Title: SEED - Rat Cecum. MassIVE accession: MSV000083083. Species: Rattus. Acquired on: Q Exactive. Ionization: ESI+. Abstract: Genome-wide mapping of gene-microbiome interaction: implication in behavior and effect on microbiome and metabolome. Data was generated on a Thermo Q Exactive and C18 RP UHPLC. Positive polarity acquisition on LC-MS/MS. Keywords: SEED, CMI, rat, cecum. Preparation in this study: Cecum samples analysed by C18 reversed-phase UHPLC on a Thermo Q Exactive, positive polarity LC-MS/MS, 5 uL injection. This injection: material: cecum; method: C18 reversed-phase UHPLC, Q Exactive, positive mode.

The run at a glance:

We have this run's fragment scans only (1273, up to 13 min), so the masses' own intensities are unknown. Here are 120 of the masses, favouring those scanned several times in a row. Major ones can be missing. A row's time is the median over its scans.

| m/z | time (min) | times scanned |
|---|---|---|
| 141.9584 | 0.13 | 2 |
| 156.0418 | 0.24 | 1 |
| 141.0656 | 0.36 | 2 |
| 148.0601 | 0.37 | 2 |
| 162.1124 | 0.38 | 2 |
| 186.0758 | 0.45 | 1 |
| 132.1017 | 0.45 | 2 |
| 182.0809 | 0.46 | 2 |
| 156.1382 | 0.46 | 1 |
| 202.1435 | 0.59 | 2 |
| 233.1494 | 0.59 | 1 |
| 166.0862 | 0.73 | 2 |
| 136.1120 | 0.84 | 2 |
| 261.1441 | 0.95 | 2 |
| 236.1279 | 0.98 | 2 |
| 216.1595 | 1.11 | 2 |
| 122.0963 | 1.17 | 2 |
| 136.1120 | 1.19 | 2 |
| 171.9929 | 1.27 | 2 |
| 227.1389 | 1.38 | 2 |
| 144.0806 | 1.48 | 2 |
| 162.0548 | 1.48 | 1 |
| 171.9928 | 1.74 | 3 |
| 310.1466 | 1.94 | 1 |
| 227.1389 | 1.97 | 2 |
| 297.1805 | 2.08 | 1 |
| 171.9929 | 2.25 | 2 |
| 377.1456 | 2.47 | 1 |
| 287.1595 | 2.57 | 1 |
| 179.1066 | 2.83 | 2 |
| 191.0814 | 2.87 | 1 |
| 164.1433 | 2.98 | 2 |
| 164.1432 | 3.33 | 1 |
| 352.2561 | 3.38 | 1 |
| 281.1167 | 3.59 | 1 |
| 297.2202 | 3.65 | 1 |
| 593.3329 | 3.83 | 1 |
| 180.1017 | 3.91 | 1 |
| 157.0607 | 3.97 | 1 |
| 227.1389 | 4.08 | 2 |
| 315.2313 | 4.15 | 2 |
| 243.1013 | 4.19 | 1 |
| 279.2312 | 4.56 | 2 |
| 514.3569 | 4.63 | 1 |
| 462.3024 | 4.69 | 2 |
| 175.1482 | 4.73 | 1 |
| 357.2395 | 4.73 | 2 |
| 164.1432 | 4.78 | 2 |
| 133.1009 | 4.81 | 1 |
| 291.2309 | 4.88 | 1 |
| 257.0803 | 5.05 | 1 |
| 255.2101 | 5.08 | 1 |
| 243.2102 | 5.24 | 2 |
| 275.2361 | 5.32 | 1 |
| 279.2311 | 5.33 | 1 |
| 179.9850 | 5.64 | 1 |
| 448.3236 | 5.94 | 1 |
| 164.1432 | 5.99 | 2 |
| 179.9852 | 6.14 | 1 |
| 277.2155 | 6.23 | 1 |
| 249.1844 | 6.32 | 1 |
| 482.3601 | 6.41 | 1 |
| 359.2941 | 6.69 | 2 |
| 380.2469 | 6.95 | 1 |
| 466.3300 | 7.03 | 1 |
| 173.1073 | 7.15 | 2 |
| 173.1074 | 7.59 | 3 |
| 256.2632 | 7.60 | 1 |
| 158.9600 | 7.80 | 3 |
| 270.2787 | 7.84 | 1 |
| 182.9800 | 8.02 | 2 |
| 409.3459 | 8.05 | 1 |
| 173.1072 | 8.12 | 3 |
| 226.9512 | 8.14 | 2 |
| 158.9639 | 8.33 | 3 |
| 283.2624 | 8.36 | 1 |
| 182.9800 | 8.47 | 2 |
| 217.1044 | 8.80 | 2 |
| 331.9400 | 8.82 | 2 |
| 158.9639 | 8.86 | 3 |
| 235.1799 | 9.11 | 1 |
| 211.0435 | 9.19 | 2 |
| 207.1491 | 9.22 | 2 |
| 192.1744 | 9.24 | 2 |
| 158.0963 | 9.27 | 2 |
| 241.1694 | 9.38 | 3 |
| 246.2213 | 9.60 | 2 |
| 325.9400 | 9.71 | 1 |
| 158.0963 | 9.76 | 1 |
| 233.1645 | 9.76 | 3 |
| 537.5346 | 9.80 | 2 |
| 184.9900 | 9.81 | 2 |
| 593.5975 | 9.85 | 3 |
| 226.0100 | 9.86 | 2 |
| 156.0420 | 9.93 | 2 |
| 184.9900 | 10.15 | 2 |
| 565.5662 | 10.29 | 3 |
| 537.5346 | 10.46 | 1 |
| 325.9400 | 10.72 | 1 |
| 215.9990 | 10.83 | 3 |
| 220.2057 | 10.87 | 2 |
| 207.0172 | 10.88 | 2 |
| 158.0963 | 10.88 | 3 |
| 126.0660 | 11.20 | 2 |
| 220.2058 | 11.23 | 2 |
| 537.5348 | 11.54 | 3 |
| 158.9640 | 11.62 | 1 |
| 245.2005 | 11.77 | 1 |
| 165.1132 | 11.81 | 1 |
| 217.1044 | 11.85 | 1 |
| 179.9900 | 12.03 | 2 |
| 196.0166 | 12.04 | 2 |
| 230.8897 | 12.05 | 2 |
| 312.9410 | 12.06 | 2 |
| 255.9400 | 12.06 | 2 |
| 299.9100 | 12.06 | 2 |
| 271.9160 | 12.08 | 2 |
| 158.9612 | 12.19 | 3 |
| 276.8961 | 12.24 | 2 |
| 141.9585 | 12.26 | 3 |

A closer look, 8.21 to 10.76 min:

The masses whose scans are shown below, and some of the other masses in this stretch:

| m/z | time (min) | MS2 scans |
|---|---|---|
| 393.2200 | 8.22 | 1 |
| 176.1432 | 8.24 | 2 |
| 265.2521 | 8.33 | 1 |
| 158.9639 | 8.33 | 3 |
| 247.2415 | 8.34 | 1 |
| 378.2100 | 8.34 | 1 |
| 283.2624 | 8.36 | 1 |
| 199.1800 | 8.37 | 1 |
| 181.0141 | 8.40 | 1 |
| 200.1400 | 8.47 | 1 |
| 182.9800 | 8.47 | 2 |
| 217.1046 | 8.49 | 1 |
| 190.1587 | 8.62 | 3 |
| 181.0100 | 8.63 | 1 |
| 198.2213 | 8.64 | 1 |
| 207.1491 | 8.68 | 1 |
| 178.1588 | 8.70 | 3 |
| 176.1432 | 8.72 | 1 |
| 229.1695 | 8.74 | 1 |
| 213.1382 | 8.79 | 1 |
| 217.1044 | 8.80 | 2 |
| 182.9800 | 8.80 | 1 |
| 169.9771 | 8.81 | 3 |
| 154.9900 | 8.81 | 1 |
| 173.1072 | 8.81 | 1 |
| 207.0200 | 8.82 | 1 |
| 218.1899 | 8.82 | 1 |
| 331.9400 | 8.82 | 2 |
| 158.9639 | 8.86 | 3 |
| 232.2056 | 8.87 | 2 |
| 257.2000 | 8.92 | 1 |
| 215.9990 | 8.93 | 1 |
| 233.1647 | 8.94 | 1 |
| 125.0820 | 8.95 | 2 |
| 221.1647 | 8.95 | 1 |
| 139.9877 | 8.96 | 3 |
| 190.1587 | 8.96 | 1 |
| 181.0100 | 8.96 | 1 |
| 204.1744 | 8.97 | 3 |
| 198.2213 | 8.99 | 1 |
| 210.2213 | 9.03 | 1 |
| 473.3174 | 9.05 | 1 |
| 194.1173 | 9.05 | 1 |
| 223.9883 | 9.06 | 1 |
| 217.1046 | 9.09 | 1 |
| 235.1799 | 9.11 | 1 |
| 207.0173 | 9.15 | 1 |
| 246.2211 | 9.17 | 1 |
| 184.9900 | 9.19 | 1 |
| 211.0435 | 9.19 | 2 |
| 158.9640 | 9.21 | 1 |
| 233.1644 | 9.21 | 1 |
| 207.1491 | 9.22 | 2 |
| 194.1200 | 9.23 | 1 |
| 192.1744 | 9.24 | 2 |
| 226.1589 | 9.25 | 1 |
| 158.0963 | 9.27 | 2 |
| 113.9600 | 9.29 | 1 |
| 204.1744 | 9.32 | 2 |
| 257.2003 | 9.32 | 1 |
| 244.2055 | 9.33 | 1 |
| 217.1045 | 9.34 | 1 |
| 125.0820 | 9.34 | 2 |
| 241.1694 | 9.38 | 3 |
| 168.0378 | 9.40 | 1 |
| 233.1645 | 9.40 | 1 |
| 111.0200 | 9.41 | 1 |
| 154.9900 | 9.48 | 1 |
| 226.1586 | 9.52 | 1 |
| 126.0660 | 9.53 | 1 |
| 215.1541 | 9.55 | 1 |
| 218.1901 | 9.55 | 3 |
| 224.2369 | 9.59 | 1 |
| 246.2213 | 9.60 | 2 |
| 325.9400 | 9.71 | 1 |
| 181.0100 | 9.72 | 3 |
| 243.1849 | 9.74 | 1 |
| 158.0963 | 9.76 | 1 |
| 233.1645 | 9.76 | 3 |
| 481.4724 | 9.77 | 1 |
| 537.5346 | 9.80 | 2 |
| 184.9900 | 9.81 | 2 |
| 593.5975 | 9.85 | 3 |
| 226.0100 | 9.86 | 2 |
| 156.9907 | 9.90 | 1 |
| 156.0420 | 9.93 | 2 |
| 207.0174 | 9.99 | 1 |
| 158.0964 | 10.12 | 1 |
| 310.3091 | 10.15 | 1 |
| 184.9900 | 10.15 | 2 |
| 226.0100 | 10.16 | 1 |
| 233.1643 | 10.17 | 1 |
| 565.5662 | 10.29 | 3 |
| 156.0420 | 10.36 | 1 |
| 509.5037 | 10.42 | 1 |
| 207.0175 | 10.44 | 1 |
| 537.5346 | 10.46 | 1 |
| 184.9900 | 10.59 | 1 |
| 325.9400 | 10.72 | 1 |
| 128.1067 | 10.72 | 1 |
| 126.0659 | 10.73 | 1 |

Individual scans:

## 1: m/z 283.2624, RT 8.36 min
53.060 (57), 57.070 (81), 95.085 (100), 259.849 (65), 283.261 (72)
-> Composition C18H35O2+; not identified further.
Fragment ions:
- 57.070 C4H9+
- 95.085 C7H11+ (C11H24O2 lost)
- 283.261 C18H35O2+ (precursor)
Possible structures for C18H34O2 [M+H]+ (probability):
- 7-Hexadecenyl acetate, CCCCCCCCC=CCCCCCCOC(C)=O, p=24%
- 9E-hexadecenyl acetate, CCCCCCC=CCCCCCCCCOC(C)=O, p=7%
- not listed, p=69%

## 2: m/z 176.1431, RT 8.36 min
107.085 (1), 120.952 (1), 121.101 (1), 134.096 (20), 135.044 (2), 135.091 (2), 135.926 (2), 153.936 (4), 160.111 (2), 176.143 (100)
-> Composition C12H18N+; not identified further.
Fragment ions:
- 107.085 C8H11+ (C4H7N lost)
- 121.101 C9H13+ (C3H5N lost)
- 134.096 C9H12N+ (C3H6 lost)
- 160.111 C11H14N+ (CH4 lost)
- 176.143 C12H18N+ (precursor)

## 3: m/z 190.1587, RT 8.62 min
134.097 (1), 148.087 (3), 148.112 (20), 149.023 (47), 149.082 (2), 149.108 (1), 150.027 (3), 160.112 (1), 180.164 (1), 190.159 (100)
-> Composition C13H20N+; not identified further.

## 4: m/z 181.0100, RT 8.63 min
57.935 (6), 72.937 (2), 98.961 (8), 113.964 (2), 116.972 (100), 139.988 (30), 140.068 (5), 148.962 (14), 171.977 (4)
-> Likely inorganic or metal-containing ion.

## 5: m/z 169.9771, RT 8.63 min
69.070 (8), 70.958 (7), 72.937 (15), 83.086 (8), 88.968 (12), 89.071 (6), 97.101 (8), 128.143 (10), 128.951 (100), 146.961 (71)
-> Likely inorganic or metal-containing ion.

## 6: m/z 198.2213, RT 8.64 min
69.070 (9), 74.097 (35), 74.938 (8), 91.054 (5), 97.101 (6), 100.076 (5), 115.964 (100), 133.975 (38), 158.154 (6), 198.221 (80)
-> Likely formula C13H27N ([M+H]+, ion C13H28N+).

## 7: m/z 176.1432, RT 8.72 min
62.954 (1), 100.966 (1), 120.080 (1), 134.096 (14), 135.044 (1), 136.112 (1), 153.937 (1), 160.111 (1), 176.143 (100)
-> Composition C12H18N+; not identified further.
Fragment ions:
- 120.080 C8H10N+ (C4H8 lost)
- 134.096 C9H12N+ (C3H6 lost)
- 136.112 C9H14N+ (C3H4 lost)
- 160.111 C11H14N+ (CH4 lost)
- 176.143 C12H18N+ (precursor)

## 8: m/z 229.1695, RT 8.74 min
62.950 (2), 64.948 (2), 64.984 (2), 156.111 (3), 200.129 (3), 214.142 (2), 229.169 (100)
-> Ion formula probably C15H21N2+. A better scan would help confirm this.

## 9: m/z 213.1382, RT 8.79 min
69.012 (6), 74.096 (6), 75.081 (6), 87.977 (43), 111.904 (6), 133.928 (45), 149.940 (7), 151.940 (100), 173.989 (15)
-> Likely inorganic or metal-containing ion.

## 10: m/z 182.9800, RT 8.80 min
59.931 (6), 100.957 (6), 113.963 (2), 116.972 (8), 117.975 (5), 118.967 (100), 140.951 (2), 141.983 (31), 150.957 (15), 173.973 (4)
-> Likely inorganic or metal-containing ion.

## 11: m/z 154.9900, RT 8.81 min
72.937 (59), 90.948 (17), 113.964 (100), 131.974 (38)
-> Likely inorganic or metal-containing ion.

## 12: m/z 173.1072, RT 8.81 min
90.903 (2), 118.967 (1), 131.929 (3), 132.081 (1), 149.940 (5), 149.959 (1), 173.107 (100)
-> Likely inorganic or metal-containing ion.

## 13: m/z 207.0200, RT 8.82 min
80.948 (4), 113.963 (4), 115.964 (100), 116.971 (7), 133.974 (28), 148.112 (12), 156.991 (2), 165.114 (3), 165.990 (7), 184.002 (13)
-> Likely inorganic or metal-containing ion. A better scan would help confirm this.

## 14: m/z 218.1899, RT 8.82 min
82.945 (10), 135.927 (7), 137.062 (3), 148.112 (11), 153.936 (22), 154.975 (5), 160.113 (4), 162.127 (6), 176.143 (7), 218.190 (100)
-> Likely inorganic or metal-containing ion. A better scan would help confirm this.

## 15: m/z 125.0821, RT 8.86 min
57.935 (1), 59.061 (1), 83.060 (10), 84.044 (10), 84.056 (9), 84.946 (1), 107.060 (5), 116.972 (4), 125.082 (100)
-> Fragments with one fitting formula: 84.056 C3H6N3+, 84.044 C4H6NO+, 83.060 C4H7N2+, 59.061 C2H7N2+.

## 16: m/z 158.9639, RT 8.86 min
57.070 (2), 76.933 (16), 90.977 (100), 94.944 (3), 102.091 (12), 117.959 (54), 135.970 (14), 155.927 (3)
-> Likely salt cluster ion.

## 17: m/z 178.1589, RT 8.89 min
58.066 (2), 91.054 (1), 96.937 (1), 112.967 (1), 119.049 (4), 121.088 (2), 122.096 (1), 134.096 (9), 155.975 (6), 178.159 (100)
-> Ion formula probably C12H20N+.
Fragment ions:
- 58.066 C3H8N+ (C9H12 lost)
- 91.054 C7H7+ (C5H13N lost)
- 121.088 C8H11N+•
- 122.096 C8H12N+ (C4H8 lost)
- 134.096 C9H12N+ (C3H8 lost)
- 178.159 C12H20N+ (precursor)

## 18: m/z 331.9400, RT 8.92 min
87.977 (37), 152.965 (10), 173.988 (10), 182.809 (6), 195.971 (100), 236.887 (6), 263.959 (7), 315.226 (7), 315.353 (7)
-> Likely inorganic or metal-containing ion.

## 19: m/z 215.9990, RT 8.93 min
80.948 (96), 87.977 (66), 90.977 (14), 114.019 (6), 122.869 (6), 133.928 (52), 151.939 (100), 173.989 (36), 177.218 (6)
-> Likely inorganic or metal-containing ion.

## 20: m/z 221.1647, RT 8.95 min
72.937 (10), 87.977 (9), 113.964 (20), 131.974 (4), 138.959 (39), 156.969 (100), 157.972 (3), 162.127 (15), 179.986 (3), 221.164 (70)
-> Likely inorganic or metal-containing ion.

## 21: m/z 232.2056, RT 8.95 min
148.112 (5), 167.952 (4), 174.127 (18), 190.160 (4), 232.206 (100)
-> Likely formula C16H25N ([M+H]+, ion C16H26N+).
Fragment ions:
- 148.112 C10H14N+ (C6H12 lost)
- 174.127 C12H16N+ (C4H10 lost)
- 232.206 C16H26N+ (precursor)

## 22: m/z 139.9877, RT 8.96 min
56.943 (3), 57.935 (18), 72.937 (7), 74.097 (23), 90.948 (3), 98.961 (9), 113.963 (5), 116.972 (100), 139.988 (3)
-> Likely inorganic or metal-containing ion.

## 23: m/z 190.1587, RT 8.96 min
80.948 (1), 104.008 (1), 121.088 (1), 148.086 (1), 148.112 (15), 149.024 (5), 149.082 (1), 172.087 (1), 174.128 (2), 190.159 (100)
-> Composition C13H20N+; not identified further.
Fragment ions:
- 148.112 C10H14N+ (C3H6 lost)
- 174.128 C12H16N+ (CH4 lost)
- 190.159 C13H20N+ (precursor)

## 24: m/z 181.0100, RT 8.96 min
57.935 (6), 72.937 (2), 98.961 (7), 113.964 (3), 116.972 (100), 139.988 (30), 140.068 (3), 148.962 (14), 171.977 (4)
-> Likely inorganic or metal-containing ion.

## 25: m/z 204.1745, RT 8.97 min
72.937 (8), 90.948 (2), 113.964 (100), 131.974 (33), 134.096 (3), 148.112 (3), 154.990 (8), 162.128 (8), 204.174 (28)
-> Ion formula probably C14H22N+. Possibly formed in the source. Much of the strong signal is not assigned to this ion.

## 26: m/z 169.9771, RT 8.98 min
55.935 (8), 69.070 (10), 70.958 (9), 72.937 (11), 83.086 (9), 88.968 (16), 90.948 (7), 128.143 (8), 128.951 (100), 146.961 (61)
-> Likely inorganic or metal-containing ion.

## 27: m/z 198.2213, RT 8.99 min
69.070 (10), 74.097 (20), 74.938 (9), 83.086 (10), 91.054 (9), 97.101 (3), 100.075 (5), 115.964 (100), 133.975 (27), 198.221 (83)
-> Likely formula C13H27N ([M+H]+, ion C13H28N+).

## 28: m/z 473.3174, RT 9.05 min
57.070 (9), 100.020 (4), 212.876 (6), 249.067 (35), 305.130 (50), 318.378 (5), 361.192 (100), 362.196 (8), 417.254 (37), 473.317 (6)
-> Likely formula C29H45O3P ([M+H]+, ion C29H46O3P+). Likely class: Benzene and substituted derivatives.
Fragment ions:
- 57.070 C4H9+
- 249.067 C13H14O3P+
- 305.130 C17H22O3P+ (C12H24 lost)
- 361.192 C21H30O3P+ (C8H16 lost)
- 417.254 C25H38O3P+ (C4H8 lost)
- 473.317 C29H46O3P+ (precursor)
Possible structures for C29H45O3P [M+H]+ (probability):
- CC(C)(C)c1ccc(OP(C)(=O)Oc2ccc(C(C)(C)C)cc2C(C)(C)C)c(C(C)(C)C)c1, p=25%
- bis(2,4-ditert-butylphenyl) methyl phosphite, COP(Oc1ccc(C(C)(C)C)cc1C(C)(C)C)Oc1ccc(C(C)(C)C)cc1C(C)(C)C, p=14%
- Cc1cc(C(C)(C)C)c(OP(O)Oc2ccc(C(C)(C)C)cc2C(C)(C)C)c(C(C)(C)C)c1, p=11%
- not listed, p=50%

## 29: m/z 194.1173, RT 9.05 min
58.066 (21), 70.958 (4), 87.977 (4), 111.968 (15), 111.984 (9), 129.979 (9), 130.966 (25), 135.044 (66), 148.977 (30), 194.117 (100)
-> Likely formula C11H16NO2 ([M]+, ion C11H16NO2+).

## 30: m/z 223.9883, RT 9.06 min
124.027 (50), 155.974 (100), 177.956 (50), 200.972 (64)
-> Likely inorganic or metal-containing ion.

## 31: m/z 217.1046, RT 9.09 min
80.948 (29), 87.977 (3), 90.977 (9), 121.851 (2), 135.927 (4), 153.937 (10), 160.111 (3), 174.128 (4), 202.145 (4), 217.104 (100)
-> Likely inorganic or metal-containing ion.

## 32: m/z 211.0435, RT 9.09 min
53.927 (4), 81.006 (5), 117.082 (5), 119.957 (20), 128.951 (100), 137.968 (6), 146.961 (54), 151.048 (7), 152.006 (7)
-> Likely inorganic or metal-containing ion.

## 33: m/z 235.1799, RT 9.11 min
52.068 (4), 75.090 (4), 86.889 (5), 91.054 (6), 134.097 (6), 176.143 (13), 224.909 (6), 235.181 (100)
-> Ion formula probably C14H23N2O+.
Fragment ions:
- 91.054 C7H7+ (C7H16N2O lost)
- 134.097 C9H12N+ (C5H11NO lost)
- 176.143 C12H18N+ (C2H5NO lost)
- 235.181 C14H23N2O+ (precursor)
Possible structures for C14H22N2O [M+H]+ (probability):
- 3-(4-phenylbutylamino)butanamide, CC(CC(N)=O)NCCCCc1ccccc1, p=9%
- 3-(1-phenylbutan-2-ylamino)butanamide, CCC(Cc1ccccc1)NC(C)CC(N)=O, p=5%
- not listed, p=86%

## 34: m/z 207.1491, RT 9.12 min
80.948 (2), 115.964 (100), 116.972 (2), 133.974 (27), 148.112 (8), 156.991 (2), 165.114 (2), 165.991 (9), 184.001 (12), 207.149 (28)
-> Ion formula probably C12H19N2O+. This ion alone may not settle the call. Much of the strong signal is not assigned to this ion.

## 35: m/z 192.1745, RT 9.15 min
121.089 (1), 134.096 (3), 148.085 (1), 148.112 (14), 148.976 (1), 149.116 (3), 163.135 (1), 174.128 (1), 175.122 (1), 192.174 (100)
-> Composition C13H22N+; not identified further.
Fragment ions:
- 134.096 C9H12N+ (C4H10 lost)
- 148.112 C10H14N+ (C3H8 lost)
- 192.174 C13H22N+ (precursor)

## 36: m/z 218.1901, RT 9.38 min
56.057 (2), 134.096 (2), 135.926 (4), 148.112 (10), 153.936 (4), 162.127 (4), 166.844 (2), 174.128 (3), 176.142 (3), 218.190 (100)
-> Ion formula probably C15H24N+.
Fragment ions:
- 134.096 C9H12N+ (C6H12 lost)
- 148.112 C10H14N+ (C5H10 lost)
- 162.127 C11H16N+ (C4H8 lost)
- 174.128 C12H16N+ (C3H8 lost)
- 176.142 C12H18N+ (C3H6 lost)
- 218.190 C15H24N+ (precursor)
Possible structures for C15H23N [M+H]+ (probability):
- 3,5,5,8,8-pentamethyl-6,7-dihydronaphthalen-2-amine, Cc1cc2c(cc1N)C(C)(C)CCC2(C)C, p=21%
- Myrmicarin 217, CCCc1c(CC)c2n3c1CCC3CCC2, p=15%
- not listed, p=64%

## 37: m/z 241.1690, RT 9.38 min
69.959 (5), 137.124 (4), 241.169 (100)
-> Ion formula probably C16H21N2+. A better scan would help confirm this.

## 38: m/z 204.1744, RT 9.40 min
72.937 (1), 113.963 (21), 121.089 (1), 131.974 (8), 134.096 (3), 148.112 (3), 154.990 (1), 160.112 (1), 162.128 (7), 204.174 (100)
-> Ion formula probably C14H22N+. A better scan would help confirm this.

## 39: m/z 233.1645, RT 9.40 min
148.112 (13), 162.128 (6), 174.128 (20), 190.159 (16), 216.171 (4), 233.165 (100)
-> Likely formula C14H20N2O ([M+H]+, ion C14H21N2O+).
Fragment ions:
- 148.112 C10H14N+ (C4H7NO lost)
- 162.128 C11H16N+ (C3H5NO lost)
- 174.128 C12H16N+ (C2H5NO lost)
- 190.159 C13H20N+ (HNCO lost)
- 233.165 C14H21N2O+ (precursor)

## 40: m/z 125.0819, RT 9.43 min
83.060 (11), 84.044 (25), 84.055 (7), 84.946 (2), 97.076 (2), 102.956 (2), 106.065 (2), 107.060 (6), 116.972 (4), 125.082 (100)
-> Ion formula probably C5H9N4+.

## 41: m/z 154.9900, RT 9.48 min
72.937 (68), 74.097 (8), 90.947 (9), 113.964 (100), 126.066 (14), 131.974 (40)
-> Likely inorganic or metal-containing ion.

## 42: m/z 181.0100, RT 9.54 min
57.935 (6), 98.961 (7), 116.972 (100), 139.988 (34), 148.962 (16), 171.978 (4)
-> Likely inorganic or metal-containing ion.

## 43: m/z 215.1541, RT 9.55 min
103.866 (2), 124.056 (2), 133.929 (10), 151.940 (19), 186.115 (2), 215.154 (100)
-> Composition C14H19N2+; not identified further. This ion alone may not settle the call.

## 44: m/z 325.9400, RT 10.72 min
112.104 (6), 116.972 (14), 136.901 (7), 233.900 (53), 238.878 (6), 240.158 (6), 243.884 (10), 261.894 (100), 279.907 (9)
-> Likely inorganic or metal-containing ion.

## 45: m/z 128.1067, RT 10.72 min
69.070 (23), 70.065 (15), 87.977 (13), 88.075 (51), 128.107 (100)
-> Likely formula C7H13NO ([M+H]+, ion C7H14NO+).
Fragment ions:
- 69.070 C5H9+ (C2H5NO lost)
- 70.065 C4H8N+ (C3H6O lost)
- 88.075 C4H10NO+ (C3H4 lost)
- 128.107 C7H14NO+ (precursor)

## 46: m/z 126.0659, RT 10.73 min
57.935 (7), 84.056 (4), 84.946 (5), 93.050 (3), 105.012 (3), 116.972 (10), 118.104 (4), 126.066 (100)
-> Ion formula probably C5H8N3O+. A better scan would help confirm this.

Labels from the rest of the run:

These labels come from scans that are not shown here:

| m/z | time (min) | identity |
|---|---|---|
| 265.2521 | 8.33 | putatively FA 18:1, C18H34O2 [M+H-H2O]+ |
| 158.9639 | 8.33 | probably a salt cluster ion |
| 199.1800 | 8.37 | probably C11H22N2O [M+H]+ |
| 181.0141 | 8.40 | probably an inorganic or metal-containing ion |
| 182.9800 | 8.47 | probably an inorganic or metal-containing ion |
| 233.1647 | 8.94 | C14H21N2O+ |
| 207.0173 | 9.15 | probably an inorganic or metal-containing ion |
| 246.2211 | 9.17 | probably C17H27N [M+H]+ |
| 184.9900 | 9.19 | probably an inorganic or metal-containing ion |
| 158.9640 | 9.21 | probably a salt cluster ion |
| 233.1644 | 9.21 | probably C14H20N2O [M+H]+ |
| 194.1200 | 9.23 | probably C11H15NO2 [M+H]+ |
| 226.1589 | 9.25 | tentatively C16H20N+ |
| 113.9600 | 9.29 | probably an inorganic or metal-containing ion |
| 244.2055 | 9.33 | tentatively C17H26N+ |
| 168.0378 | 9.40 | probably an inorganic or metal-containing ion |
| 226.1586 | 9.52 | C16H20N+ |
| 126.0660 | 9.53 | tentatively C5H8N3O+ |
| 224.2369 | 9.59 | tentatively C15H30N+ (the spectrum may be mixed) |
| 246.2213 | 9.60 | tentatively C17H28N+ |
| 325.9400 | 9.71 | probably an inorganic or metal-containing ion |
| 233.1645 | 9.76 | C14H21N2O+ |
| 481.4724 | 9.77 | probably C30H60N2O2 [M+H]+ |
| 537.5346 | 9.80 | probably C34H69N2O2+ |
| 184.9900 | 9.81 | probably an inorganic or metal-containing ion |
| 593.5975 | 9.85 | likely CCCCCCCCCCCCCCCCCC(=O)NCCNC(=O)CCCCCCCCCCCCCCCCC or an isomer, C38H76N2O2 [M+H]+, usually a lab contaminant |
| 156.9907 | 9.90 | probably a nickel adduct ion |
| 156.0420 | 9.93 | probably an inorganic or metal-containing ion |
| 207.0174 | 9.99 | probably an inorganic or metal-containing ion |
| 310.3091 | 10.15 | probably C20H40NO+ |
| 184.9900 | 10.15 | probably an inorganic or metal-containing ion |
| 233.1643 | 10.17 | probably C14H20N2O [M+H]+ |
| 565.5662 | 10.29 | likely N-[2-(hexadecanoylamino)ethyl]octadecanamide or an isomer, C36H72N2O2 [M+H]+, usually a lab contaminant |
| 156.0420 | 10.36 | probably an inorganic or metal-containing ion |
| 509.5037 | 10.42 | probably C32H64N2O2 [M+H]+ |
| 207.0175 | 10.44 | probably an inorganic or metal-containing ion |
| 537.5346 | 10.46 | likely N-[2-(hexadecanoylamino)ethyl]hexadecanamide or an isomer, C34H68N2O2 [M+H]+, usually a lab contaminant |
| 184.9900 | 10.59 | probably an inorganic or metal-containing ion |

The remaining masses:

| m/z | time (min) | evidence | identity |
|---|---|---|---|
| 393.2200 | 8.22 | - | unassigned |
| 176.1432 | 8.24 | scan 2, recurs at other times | C12H18N+ (perhaps background, or a peak's tail) |
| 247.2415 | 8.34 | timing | probably [M+H-2H2O]+ of the molecule that gives 265.2521 (putatively FA 18:1) |
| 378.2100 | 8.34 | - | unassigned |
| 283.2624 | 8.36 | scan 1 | C18H35O2+ |
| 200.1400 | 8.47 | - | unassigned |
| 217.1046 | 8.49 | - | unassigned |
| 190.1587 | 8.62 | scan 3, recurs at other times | probably C13H20N+ (perhaps background, or a peak's tail) |
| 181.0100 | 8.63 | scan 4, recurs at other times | probably an inorganic or metal-containing ion (perhaps background, or a peak's tail) |
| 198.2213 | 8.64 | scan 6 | probably C13H27N [M+H]+ |
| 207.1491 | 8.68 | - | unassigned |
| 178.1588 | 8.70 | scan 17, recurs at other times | tentatively C12H20N+ (perhaps background, or a peak's tail) |
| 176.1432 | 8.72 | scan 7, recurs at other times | C12H18N+ (perhaps background, or a peak's tail) |
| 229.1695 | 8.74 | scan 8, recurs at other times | tentatively C15H21N2+ (perhaps background, or a peak's tail) |
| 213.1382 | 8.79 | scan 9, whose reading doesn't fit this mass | unassigned |
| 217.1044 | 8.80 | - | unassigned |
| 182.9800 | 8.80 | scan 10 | probably an inorganic or metal-containing ion |
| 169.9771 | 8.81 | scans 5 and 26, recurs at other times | probably an inorganic or metal-containing ion (perhaps background, or a peak's tail) |
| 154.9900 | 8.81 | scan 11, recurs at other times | probably an inorganic or metal-containing ion (perhaps background, or a peak's tail) |
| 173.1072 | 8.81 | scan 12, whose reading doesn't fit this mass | unassigned |
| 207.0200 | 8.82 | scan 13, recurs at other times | probably an inorganic or metal-containing ion (perhaps background, or a peak's tail) |
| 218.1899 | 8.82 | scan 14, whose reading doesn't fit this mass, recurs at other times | unassigned (perhaps background, or a peak's tail) |
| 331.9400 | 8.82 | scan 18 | probably an inorganic or metal-containing ion |
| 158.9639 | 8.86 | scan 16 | probably a salt cluster ion |
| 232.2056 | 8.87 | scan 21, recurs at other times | probably C16H25N [M+H]+ (perhaps background, or a peak's tail) |
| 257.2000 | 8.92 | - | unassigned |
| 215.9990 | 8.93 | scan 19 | probably an inorganic or metal-containing ion |
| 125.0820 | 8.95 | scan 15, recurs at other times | unassigned (perhaps background, or a peak's tail) |
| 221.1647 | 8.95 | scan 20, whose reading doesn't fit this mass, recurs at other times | unassigned (perhaps background, or a peak's tail) |
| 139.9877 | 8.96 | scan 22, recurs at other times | probably an inorganic or metal-containing ion (perhaps background, or a peak's tail) |
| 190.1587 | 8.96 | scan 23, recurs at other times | C13H20N+ (perhaps background, or a peak's tail) |
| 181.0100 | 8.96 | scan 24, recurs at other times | probably an inorganic or metal-containing ion (perhaps background, or a peak's tail) |
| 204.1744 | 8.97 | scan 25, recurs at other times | tentatively C14H22N+ (the spectrum may be mixed) (perhaps background, or a peak's tail) |
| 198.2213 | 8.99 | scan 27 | probably C13H27N [M+H]+ |
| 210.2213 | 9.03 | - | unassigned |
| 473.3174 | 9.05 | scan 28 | probably C29H45O3P [M+H]+ |
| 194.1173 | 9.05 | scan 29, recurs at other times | probably C11H16NO2 [M]+ (perhaps background, or a peak's tail) |
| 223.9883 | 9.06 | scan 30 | probably an inorganic or metal-containing ion |
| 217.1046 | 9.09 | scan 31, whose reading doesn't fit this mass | unassigned |
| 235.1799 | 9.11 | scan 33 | tentatively C14H23N2O+ |
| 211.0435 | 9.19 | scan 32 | probably an inorganic or metal-containing ion |
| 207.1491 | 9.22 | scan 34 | tentatively C12H19N2O+ (the spectrum may be mixed) |
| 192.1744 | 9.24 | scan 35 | C13H22N+ |
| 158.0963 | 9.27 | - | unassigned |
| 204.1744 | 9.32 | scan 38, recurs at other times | tentatively C14H22N+ (perhaps background, or a peak's tail) |
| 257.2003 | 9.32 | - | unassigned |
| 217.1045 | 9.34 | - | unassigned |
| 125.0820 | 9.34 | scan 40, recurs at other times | tentatively C5H9N4+ (perhaps background, or a peak's tail) |
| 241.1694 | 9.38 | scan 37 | tentatively C16H21N2+ |
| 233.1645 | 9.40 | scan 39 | probably C14H20N2O [M+H]+ |
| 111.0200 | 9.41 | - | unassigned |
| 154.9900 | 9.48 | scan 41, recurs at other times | probably an inorganic or metal-containing ion (perhaps background, or a peak's tail) |
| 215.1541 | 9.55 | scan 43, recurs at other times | probably C14H19N2+ (perhaps background, or a peak's tail) |
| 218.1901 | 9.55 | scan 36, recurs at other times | tentatively C15H24N+ (perhaps background, or a peak's tail) |
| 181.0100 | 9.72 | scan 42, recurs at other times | probably an inorganic or metal-containing ion (perhaps background, or a peak's tail) |
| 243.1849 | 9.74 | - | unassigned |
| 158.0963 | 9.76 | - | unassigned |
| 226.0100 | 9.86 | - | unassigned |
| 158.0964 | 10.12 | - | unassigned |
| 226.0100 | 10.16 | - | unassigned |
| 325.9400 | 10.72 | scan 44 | probably an inorganic or metal-containing ion |
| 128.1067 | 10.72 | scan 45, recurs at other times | probably C7H13NO [M+H]+ (perhaps background, or a peak's tail) |
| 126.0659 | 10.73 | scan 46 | tentatively C5H8N3O+ |

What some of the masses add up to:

- At 8.33 min, 2 masses probably come from one molecule, putatively FA 18:1 (C18H34O2): 265.2521 [M+H-H2O]+ and 247.2415 [M+H-2H2O]+.